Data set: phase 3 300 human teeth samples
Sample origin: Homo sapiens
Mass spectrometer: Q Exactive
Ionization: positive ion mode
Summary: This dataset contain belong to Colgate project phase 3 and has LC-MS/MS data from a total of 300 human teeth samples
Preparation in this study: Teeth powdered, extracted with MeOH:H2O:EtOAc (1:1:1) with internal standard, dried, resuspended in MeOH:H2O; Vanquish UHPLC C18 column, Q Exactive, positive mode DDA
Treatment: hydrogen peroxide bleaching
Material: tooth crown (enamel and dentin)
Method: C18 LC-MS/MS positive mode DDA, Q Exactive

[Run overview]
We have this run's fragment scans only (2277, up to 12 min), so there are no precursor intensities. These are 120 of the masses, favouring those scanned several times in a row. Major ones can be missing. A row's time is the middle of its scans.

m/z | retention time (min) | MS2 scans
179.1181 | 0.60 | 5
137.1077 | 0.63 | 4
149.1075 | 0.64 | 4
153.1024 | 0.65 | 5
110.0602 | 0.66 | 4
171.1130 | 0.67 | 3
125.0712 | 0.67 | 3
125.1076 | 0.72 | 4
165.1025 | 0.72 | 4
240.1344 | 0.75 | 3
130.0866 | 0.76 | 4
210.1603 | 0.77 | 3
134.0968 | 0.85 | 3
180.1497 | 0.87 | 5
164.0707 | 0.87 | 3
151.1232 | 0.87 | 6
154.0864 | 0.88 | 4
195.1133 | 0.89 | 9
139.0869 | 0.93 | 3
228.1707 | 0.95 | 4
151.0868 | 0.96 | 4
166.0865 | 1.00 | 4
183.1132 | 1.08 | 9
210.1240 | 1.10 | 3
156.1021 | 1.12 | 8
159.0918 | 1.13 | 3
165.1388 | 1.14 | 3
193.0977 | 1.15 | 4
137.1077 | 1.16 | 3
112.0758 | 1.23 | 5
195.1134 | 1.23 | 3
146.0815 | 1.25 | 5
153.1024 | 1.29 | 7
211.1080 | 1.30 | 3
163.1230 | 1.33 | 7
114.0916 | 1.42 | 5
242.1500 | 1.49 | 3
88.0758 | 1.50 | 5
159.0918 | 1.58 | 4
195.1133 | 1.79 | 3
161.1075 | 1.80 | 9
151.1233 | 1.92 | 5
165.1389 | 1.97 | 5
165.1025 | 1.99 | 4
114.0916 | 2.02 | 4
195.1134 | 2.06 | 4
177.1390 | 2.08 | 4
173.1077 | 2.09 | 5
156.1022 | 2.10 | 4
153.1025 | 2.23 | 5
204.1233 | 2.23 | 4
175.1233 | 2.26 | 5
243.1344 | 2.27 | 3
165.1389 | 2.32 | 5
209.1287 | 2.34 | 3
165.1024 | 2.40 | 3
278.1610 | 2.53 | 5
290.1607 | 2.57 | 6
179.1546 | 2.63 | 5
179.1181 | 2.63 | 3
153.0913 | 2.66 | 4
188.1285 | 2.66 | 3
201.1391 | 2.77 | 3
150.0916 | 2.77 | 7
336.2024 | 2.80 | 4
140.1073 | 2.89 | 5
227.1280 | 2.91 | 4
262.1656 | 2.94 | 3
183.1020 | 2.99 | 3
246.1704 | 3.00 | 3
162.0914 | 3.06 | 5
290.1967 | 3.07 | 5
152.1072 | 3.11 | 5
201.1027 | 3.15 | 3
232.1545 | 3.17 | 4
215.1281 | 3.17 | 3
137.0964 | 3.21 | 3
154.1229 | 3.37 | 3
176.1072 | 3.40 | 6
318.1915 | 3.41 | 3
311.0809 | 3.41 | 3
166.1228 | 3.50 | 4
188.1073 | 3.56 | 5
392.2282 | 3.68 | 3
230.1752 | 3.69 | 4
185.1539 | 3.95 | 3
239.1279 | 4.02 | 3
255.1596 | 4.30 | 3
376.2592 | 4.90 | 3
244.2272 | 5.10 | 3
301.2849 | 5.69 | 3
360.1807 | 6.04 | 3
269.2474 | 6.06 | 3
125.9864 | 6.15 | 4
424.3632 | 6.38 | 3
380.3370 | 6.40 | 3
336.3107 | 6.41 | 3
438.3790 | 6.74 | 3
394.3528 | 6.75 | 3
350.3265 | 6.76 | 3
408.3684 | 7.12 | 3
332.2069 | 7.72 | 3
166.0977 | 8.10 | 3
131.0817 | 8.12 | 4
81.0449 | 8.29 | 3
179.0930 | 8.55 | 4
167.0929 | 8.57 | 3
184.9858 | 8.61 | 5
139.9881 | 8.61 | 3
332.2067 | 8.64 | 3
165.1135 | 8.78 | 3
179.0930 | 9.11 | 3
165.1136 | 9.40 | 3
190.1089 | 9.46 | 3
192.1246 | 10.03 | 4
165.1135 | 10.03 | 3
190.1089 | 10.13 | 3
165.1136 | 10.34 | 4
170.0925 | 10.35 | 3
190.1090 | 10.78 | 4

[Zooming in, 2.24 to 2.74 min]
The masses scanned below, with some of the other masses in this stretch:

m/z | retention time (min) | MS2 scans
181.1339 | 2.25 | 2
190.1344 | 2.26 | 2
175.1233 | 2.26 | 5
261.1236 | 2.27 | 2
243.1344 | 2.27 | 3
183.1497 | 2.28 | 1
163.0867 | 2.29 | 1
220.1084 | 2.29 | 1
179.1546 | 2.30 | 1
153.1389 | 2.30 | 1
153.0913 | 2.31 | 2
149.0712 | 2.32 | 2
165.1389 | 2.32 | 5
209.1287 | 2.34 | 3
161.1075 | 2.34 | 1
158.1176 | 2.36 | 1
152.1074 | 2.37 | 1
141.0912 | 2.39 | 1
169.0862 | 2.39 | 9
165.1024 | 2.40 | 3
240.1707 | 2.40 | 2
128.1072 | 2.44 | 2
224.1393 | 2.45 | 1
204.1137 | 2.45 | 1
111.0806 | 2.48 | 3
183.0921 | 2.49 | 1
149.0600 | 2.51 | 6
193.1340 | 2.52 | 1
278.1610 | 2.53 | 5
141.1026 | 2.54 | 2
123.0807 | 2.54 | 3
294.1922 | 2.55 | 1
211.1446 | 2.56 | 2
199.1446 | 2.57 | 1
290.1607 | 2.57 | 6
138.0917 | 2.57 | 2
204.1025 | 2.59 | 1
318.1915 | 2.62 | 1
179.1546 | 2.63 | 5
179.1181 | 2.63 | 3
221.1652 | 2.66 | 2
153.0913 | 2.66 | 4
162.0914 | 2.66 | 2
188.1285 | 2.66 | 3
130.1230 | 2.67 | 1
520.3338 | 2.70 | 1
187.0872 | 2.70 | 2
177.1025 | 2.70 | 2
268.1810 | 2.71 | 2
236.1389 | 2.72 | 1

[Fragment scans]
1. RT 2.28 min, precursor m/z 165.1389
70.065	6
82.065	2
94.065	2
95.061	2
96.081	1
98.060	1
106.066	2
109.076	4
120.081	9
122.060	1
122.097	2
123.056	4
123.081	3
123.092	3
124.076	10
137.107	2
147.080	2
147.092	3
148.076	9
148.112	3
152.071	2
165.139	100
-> Ion formula probably C10H17N2+. Confidence 0.88.
Fragment ions: 165.139 = C10H17N2+ precursor; 148.112 = C10H14N+ loss of NH3; 137.107 = C8H13N2+ loss of C2H4; 123.092 = C7H11N2+ loss of C3H6; 122.097 = C8H12N+ loss of C2H5N; 120.081 = C8H10N+ loss of C2H7N; 109.076 = C6H9N2+ loss of C4H8; 106.066 = C7H8N+ loss of C3H9N; 96.081 = C6H10N+ loss of C4H7N; 95.061 = C5H7N2+ loss of C5H10; 94.065 = C6H8N+ loss of C4H9N; 82.065 = C5H8N+ loss of C5H9N; 70.065 = C4H8N+ loss of C6H9N

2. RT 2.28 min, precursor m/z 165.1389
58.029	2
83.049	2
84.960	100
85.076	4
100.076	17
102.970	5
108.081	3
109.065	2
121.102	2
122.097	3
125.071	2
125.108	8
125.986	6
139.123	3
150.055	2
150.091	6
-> Ion formula probably C10H17N2+. A better scan would help confirm this. Much of the strong signal is not assigned to this ion.

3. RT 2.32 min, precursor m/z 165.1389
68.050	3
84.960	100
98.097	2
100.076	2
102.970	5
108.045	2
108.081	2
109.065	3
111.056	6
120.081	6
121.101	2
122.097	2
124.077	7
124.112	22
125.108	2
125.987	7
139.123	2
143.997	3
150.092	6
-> Ion formula probably C10H17N2+. A better scan would help confirm this. Much of the strong signal is not assigned to this ion.

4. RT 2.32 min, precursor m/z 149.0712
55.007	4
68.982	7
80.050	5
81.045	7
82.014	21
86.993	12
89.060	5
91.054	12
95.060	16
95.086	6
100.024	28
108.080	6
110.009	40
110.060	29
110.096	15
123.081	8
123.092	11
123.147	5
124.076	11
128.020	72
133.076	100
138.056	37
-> Ion formula probably C8H9N2O+. Much of the strong signal is not assigned to this ion.

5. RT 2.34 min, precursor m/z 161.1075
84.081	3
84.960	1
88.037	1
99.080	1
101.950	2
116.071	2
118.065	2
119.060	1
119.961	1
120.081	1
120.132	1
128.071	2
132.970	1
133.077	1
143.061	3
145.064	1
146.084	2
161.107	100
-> Composition C10H13N2+; not identified further.

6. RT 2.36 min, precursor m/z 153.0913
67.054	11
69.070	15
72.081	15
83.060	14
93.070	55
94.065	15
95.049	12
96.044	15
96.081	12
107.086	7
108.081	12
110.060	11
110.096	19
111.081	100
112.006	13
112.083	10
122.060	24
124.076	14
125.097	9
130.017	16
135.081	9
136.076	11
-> Composition C9H13O2+; not identified further. A better scan would help confirm this. Confidence 0.98.
Fragment ions: 135.081 = C9H11O+ loss of H2O; 125.097 = C8H13O+ loss of CO; 111.081 = C7H11O+ loss of C2H2O; 107.086 = C8H11+ loss of CH2O2; 95.049 = C6H7O+ loss of C3H6O; 93.070 = C7H9+ loss of C2H4O2; 69.070 = C5H9+ loss of C4H4O2; 67.054 = C5H7+ loss of C4H6O2

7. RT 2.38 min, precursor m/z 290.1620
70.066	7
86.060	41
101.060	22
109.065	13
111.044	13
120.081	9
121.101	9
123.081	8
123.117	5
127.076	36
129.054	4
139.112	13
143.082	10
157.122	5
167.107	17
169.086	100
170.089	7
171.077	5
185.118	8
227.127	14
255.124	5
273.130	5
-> Low-mass fragments fit 143.082 C6H11N2O2+, 139.112 C9H15O+, 127.076 C7H11O2+, 123.117 C9H15+, 123.081 C8H11O+, 121.101 C9H13+, 120.081 C8H10N+, 111.044 C6H7O2+, 109.065 C7H9O+, 101.060 C5H9O2+, 86.060 C4H8NO+, 70.066 C4H8N+.

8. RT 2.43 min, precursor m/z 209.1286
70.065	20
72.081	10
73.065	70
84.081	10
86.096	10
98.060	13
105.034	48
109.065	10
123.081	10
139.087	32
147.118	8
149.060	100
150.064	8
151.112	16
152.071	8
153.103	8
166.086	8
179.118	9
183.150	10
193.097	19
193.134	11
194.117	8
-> Ion formula probably C11H17N2O2+. A better scan would help confirm this. Confidence 0.87.
Fragment ions: 193.097 = C10H13N2O2+ loss of CH4; 179.118 = C10H15N2O+ loss of CH2O; 166.086 = C9H12NO2+ loss of C2H5N; 153.103 = C8H13N2O+ loss of C3H4O; 152.071 = C8H10NO2+ loss of C3H7N; 151.112 = C10H15O+ loss of CH2N2O; 149.060 = C9H9O2+ loss of C2H8N2; 139.087 = C7H11N2O+ loss of C4H6O; 123.081 = C8H11O+ loss of C3H6N2O; 109.065 = C7H9O+; 105.034 = C7H5O+; 98.060 = C5H8NO+; 86.096 = C5H12N+; 84.081 = C5H10N+; 73.065 = C4H9O+; 72.081 = C4H10N+; 70.065 = C4H8N+

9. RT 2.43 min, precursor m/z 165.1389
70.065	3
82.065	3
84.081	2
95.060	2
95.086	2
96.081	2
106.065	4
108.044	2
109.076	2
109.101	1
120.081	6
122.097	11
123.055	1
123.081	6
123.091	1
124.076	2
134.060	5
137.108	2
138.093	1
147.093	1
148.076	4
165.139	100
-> Ion formula probably C10H17N2+. Confidence 0.82.
Chance of each structure for C10H16N2 [M+H]+: C1=C(C2=NCCCC2)CCCN1: 11%; other: 89%
Fragment ions: 165.139 = C10H17N2+ precursor; 137.108 = C8H13N2+ loss of C2H4; 123.091 = C7H11N2+ loss of C3H6; 122.097 = C8H12N+ loss of C2H5N; 120.081 = C8H10N+ loss of C2H7N; 109.101 = C8H13+ loss of C2H4N2; 109.076 = C6H9N2+ loss of C4H8; 106.065 = C7H8N+ loss of C3H9N; 96.081 = C6H10N+ loss of C4H7N; 95.086 = C7H11+ loss of C3H6N2; 95.060 = C5H7N2+ loss of C5H10; 84.081 = C5H10N+ loss of C5H7N; 82.065 = C5H8N+ loss of C5H9N; 70.065 = C4H8N+ loss of C6H9N

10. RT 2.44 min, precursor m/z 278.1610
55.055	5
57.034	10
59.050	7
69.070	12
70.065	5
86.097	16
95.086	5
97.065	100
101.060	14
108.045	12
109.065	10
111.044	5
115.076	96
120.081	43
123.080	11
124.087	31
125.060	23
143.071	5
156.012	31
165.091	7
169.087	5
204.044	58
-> Ion formula probably C12H24NO6+. Confidence 0.76.
Fragment ions: 169.087 = C9H13O3+; 165.091 = C10H13O2+; 143.071 = C7H11O3+; 125.060 = C7H9O2+; 123.080 = C8H11O+; 115.076 = C6H11O2+; 111.044 = C6H7O2+; 109.065 = C7H9O+; 101.060 = C5H9O2+; 97.065 = C6H9O+; 95.086 = C7H11+; 69.070 = C5H9+; 59.050 = C3H7O+; 57.034 = C3H5O+; 55.055 = C4H7+

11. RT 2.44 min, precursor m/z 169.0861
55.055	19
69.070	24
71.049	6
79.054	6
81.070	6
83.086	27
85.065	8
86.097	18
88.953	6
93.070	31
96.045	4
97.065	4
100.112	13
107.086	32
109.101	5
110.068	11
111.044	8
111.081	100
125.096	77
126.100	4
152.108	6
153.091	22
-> Neutral losses: CO2 to 125.096, C3H2O3 to 83.086. Low-mass fragments fit 153.091 C9H13O2+, 125.096 C8H13O+, 111.081 C7H11O+, 111.044 C6H7O2+, 107.086 C8H11+, 93.070 C7H9+, 85.065 C5H9O+, 83.086 C6H11+, 81.070 C6H9+, 79.054 C6H7+, 71.049 C4H7O+, 69.070 C5H9+, 55.055 C4H7+.

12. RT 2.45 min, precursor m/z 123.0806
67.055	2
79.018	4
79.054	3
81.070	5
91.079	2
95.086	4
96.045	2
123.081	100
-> Likely formula C8H10O ([M+H]+, ion C8H11O+). Confidence 0.84.
Chance of each structure for C8H10O [M+H]+: 2-Phenylethanol, OCCc1ccccc1: 7%; 2-Methylbenzyl alcohol, Cc1ccccc1CO: 4%; 2,6-Xylenol, Cc1cccc(C)c1O: 4%; 1-Phenylethanol, CC(O)c1ccccc1: 3%; other: 82%
Fragment ions: 123.081 = C8H11O+ precursor; 95.086 = C7H11+ loss of CO; 81.070 = C6H9+ loss of C2H2O; 79.054 = C6H7+ loss of C2H4O; 79.018 = C5H3O+ loss of C3H8; 67.055 = C5H7+ loss of C3H4O

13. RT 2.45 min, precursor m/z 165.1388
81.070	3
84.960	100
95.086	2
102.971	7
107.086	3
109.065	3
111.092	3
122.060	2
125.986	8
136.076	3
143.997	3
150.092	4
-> Ion formula probably C10H17N2+. A better scan would help confirm this. Much of the strong signal is not assigned to this ion.

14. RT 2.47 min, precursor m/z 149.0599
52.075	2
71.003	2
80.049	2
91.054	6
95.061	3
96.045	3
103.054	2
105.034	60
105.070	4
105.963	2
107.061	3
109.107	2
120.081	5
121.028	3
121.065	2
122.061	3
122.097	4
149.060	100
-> Likely formula C9H8O2 ([M+H]+, ion C9H9O2+). Confidence 0.88.
Chance of each structure for C9H8O2 [M+H]+: Cinnamic acid, O=C(O)C=Cc1ccccc1: 22%; Vinyl benzoate, C=COC(=O)c1ccccc1: 12%; other: 66%
Fragment ions: 149.060 = C9H9O2+ precursor; 121.028 = C7H5O2+ loss of C2H4; 105.070 = C8H9+ loss of CO2; 105.034 = C7H5O+ loss of C2H4O; 91.054 = C7H7+ loss of C2H2O2

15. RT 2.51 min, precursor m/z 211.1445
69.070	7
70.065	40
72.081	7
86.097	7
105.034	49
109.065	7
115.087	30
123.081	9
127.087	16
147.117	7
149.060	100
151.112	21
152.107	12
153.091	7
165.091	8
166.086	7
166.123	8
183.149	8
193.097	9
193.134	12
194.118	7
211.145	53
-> Ion formula probably C11H19N2O2+. Confidence 0.85.
Chance of each structure: 3,4-Methylenedioxy-N-methylamphetamine (MDMA), CNC(C)Cc1ccc2c(c1)OCO2 as [M+NH4]+: 19%; Cyclo(proline-leucine), CC(C)CC1NC(=O)C2CCCN2C1=O as [M+H]+: 6%; other: 75%
Fragment ions: 211.145 = C11H19N2O2+ precursor; 194.118 = C11H16NO2+ loss of NH3; 193.134 = C11H17N2O+ loss of H2O; 183.149 = C10H19N2O+ loss of CO; 166.123 = C10H16NO+ loss of CH3NO; 166.086 = C9H12NO2+ loss of C2H7N; 165.091 = C10H13O2+ loss of CH6N2; 153.091 = C9H13O2+ loss of C2H6N2; 152.107 = C9H14NO+ loss of C2H5NO; 151.112 = C10H15O+ loss of CH4N2O; 127.087 = C6H11N2O+ loss of C5H8O; 123.081 = C8H11O+ loss of C3H8N2O; 115.087 = C5H11N2O+ loss of C6H8O; 109.065 = C7H9O+; 105.034 = C7H5O+; 86.097 = C5H12N+; 72.081 = C4H10N+; 70.065 = C4H8N+; 69.070 = C5H9+

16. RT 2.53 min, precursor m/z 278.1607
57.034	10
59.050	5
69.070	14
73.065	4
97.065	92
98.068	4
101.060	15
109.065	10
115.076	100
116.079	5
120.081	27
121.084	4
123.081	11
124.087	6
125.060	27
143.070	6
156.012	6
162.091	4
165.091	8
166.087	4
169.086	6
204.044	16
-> Ion formula probably C12H24NO6+. A better scan would help confirm this. Confidence 0.74.
Fragment ions: 169.086 = C9H13O3+; 166.087 = C9H12NO2+; 165.091 = C10H13O2+; 143.070 = C7H11O3+; 125.060 = C7H9O2+; 123.081 = C8H11O+; 115.076 = C6H11O2+; 109.065 = C7H9O+; 101.060 = C5H9O2+; 97.065 = C6H9O+; 73.065 = C4H9O+; 69.070 = C5H9+; 59.050 = C3H7O+; 57.034 = C3H5O+

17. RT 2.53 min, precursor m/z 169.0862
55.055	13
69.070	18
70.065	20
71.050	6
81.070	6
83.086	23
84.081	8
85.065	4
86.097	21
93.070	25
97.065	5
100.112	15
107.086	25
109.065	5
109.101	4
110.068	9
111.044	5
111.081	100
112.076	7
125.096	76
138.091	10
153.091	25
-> Neutral losses: CO2 to 125.096, C3H2O3 to 83.086. Low-mass fragments fit 125.096 C8H13O+, 112.076 C6H10NO+, 111.081 C7H11O+, 111.044 C6H7O2+, 109.065 C7H9O+, 107.086 C8H11+, 93.070 C7H9+, 83.086 C6H11+, 81.070 C6H9+, 71.050 C4H7O+, 69.070 C5H9+, 55.055 C4H7+.

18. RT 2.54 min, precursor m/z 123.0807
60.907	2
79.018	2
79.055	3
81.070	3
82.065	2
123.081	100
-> Likely formula C8H10O ([M+H]+, ion C8H11O+). Confidence 0.81.
Chance of each structure for C8H10O [M+H]+: bicyclo[4.2.0]oct-2-en-7-one, O=C1CC2C=CCCC12: 9%; 4-methylbicyclo[2.2.1]hept-5-en-2-one, CC12C=CC(C1)C(=O)C2: 6%; 2-methyl-5-prop-2-enylfuran, C=CCc1ccc(C)o1: 3%; other: 82%
Fragment ions: 123.081 = C8H11O+ precursor; 81.070 = C6H9+ loss of C2H2O; 79.055 = C6H7+ loss of C2H4O; 79.018 = C5H3O+ loss of C3H8

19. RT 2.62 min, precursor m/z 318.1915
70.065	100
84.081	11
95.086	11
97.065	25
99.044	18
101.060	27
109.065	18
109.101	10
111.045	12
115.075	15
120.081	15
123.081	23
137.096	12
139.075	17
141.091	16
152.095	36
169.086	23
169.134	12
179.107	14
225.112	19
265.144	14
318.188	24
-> Composition C15H28NO6+; not identified further. Confidence 0.91.
Fragment ions: 318.188 = C15H28NO6+ precursor; 265.144 = C15H21O4+ loss of 2 H2O + NH3; 225.112 = C12H17O4+; 169.086 = C9H13O3+; 141.091 = C8H13O2+; 139.075 = C8H11O2+; 137.096 = C9H13O+; 123.081 = C8H11O+; 115.075 = C6H11O2+; 111.045 = C6H7O2+; 109.101 = C8H13+; 109.065 = C7H9O+; 101.060 = C5H9O2+; 99.044 = C5H7O2+; 97.065 = C6H9O+; 95.086 = C7H11+

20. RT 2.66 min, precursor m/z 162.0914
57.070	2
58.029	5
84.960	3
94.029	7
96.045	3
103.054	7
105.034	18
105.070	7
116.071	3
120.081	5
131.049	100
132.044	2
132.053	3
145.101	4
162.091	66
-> Composition C10H12NO+; not identified further. Confidence 1.00.
Fragment ions: 162.091 = C10H12NO+ precursor; 131.049 = C9H7O+ loss of CH5N; 120.081 = C8H10N+ loss of C2H2O; 105.070 = C8H9+ loss of C2H3NO; 105.034 = C7H5O+ loss of C3H7N; 103.054 = C8H7+ loss of C2H5NO; 94.029 = C5H4NO+ loss of C5H8; 58.029 = C2H4NO+

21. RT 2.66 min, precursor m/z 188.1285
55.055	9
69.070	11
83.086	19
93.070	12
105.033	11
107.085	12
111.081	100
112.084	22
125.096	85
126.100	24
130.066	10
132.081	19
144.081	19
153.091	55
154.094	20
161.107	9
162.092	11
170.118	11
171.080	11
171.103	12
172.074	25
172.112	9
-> Likely formula C9H14O3 ([M+NH4]+, ion C9H18NO3+). Confidence 0.90.
Fragment ions: 171.103 = C9H15O3+ loss of NH3; 170.118 = C9H16NO2+ loss of H2O; 153.091 = C9H13O2+ loss of H2O + NH3; 125.096 = C8H13O+ loss of CH5NO2; 111.081 = C7H11O+ loss of C2H7NO2; 107.085 = C8H11+; 93.070 = C7H9+; 83.086 = C6H11+; 69.070 = C5H9+; 55.055 = C4H7+

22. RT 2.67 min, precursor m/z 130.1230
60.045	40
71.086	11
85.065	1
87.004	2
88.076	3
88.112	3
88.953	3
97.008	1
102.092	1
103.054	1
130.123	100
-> Likely formula C7H15NO ([M+H]+, ion C7H16NO+). Confidence 0.96.
Chance of each structure for C7H15NO [M+H]+: N-pentylacetamide, CCCCCNC(C)=O: 7%; N-(3-Methylbutyl)acetamide, CC(=O)NCCC(C)C: 4%; other: 89%
Fragment ions: 130.123 = C7H16NO+ precursor; 88.112 = C5H14N+ loss of C2H2O; 88.076 = C4H10NO+ loss of C3H6; 71.086 = C5H11+ loss of C2H5NO; 60.045 = C2H6NO+ loss of C5H10

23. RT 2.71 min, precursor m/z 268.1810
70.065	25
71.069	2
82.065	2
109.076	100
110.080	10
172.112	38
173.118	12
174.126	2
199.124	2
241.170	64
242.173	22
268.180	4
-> Composition C17H22N3+; not identified further. Confidence 0.99.
Fragment ions: 268.180 = C17H22N3+ precursor; 241.170 = C16H21N2+ loss of HCN; 172.112 = C12H14N+ loss of C5H8N2; 109.076 = C6H9N2+; 70.065 = C4H8N+

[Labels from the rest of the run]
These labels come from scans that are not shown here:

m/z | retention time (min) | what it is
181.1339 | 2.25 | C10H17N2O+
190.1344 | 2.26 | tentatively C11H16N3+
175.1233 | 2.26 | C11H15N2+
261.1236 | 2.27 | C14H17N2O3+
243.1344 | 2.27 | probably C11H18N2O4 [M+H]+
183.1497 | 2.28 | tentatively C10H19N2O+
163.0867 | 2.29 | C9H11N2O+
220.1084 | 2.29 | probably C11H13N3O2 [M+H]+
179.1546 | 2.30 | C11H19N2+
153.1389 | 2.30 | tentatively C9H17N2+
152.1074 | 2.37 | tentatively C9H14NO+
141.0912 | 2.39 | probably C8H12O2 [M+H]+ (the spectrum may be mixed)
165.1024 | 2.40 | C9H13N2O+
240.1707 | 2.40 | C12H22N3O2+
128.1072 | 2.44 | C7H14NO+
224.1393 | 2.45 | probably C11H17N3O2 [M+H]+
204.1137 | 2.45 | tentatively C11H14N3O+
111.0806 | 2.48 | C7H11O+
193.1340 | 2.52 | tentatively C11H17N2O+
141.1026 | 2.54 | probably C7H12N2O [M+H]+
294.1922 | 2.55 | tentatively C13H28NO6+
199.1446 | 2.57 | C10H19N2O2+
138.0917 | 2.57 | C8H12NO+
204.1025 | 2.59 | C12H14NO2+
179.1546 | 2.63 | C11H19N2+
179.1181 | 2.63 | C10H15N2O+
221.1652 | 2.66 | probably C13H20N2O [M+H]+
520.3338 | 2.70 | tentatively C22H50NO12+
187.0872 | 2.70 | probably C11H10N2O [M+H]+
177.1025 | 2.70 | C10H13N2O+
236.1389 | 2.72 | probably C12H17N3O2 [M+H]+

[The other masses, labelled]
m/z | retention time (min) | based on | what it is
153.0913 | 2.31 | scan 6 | probably C9H13O2+
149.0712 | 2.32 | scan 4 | tentatively C8H9N2O+ (the spectrum may be mixed)
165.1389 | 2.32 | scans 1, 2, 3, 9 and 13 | tentatively C10H17N2+
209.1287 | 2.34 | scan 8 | tentatively C11H17N2O2+
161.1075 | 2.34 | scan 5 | probably C10H13N2+
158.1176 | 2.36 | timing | probably [M+NH4]+ of the molecule that gives 141.0912 (C8H12O2)
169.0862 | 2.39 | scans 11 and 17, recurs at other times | no label (perhaps background, or a peak's tail)
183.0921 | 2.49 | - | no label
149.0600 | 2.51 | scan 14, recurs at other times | probably C9H8O2 [M+H]+ (perhaps background, or a peak's tail)
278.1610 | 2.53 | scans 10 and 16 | tentatively C12H24NO6+
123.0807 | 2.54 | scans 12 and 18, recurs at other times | probably C8H10O [M+H]+ (perhaps background, or a peak's tail)
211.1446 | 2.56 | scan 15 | tentatively C11H19N2O2+
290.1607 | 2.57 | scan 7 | no label
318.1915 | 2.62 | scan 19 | C15H28NO6+
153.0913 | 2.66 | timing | probably [M+H-H2O]+ of the molecule that gives 188.1285 (C9H14O3)
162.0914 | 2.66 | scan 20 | C10H12NO+
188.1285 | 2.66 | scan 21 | probably C9H14O3 [M+NH4]+
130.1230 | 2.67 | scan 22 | probably C7H15NO [M+H]+
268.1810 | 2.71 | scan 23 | C17H22N3+

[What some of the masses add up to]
- At 2.39 min, 2 masses probably come from one molecule, C8H12O2: 141.0912 [M+H]+ and 158.1176 [M+NH4]+.
- At 2.66 min, 2 masses probably come from one molecule, C9H14O3: 188.1285 [M+NH4]+ and 153.0913 [M+H-H2O]+.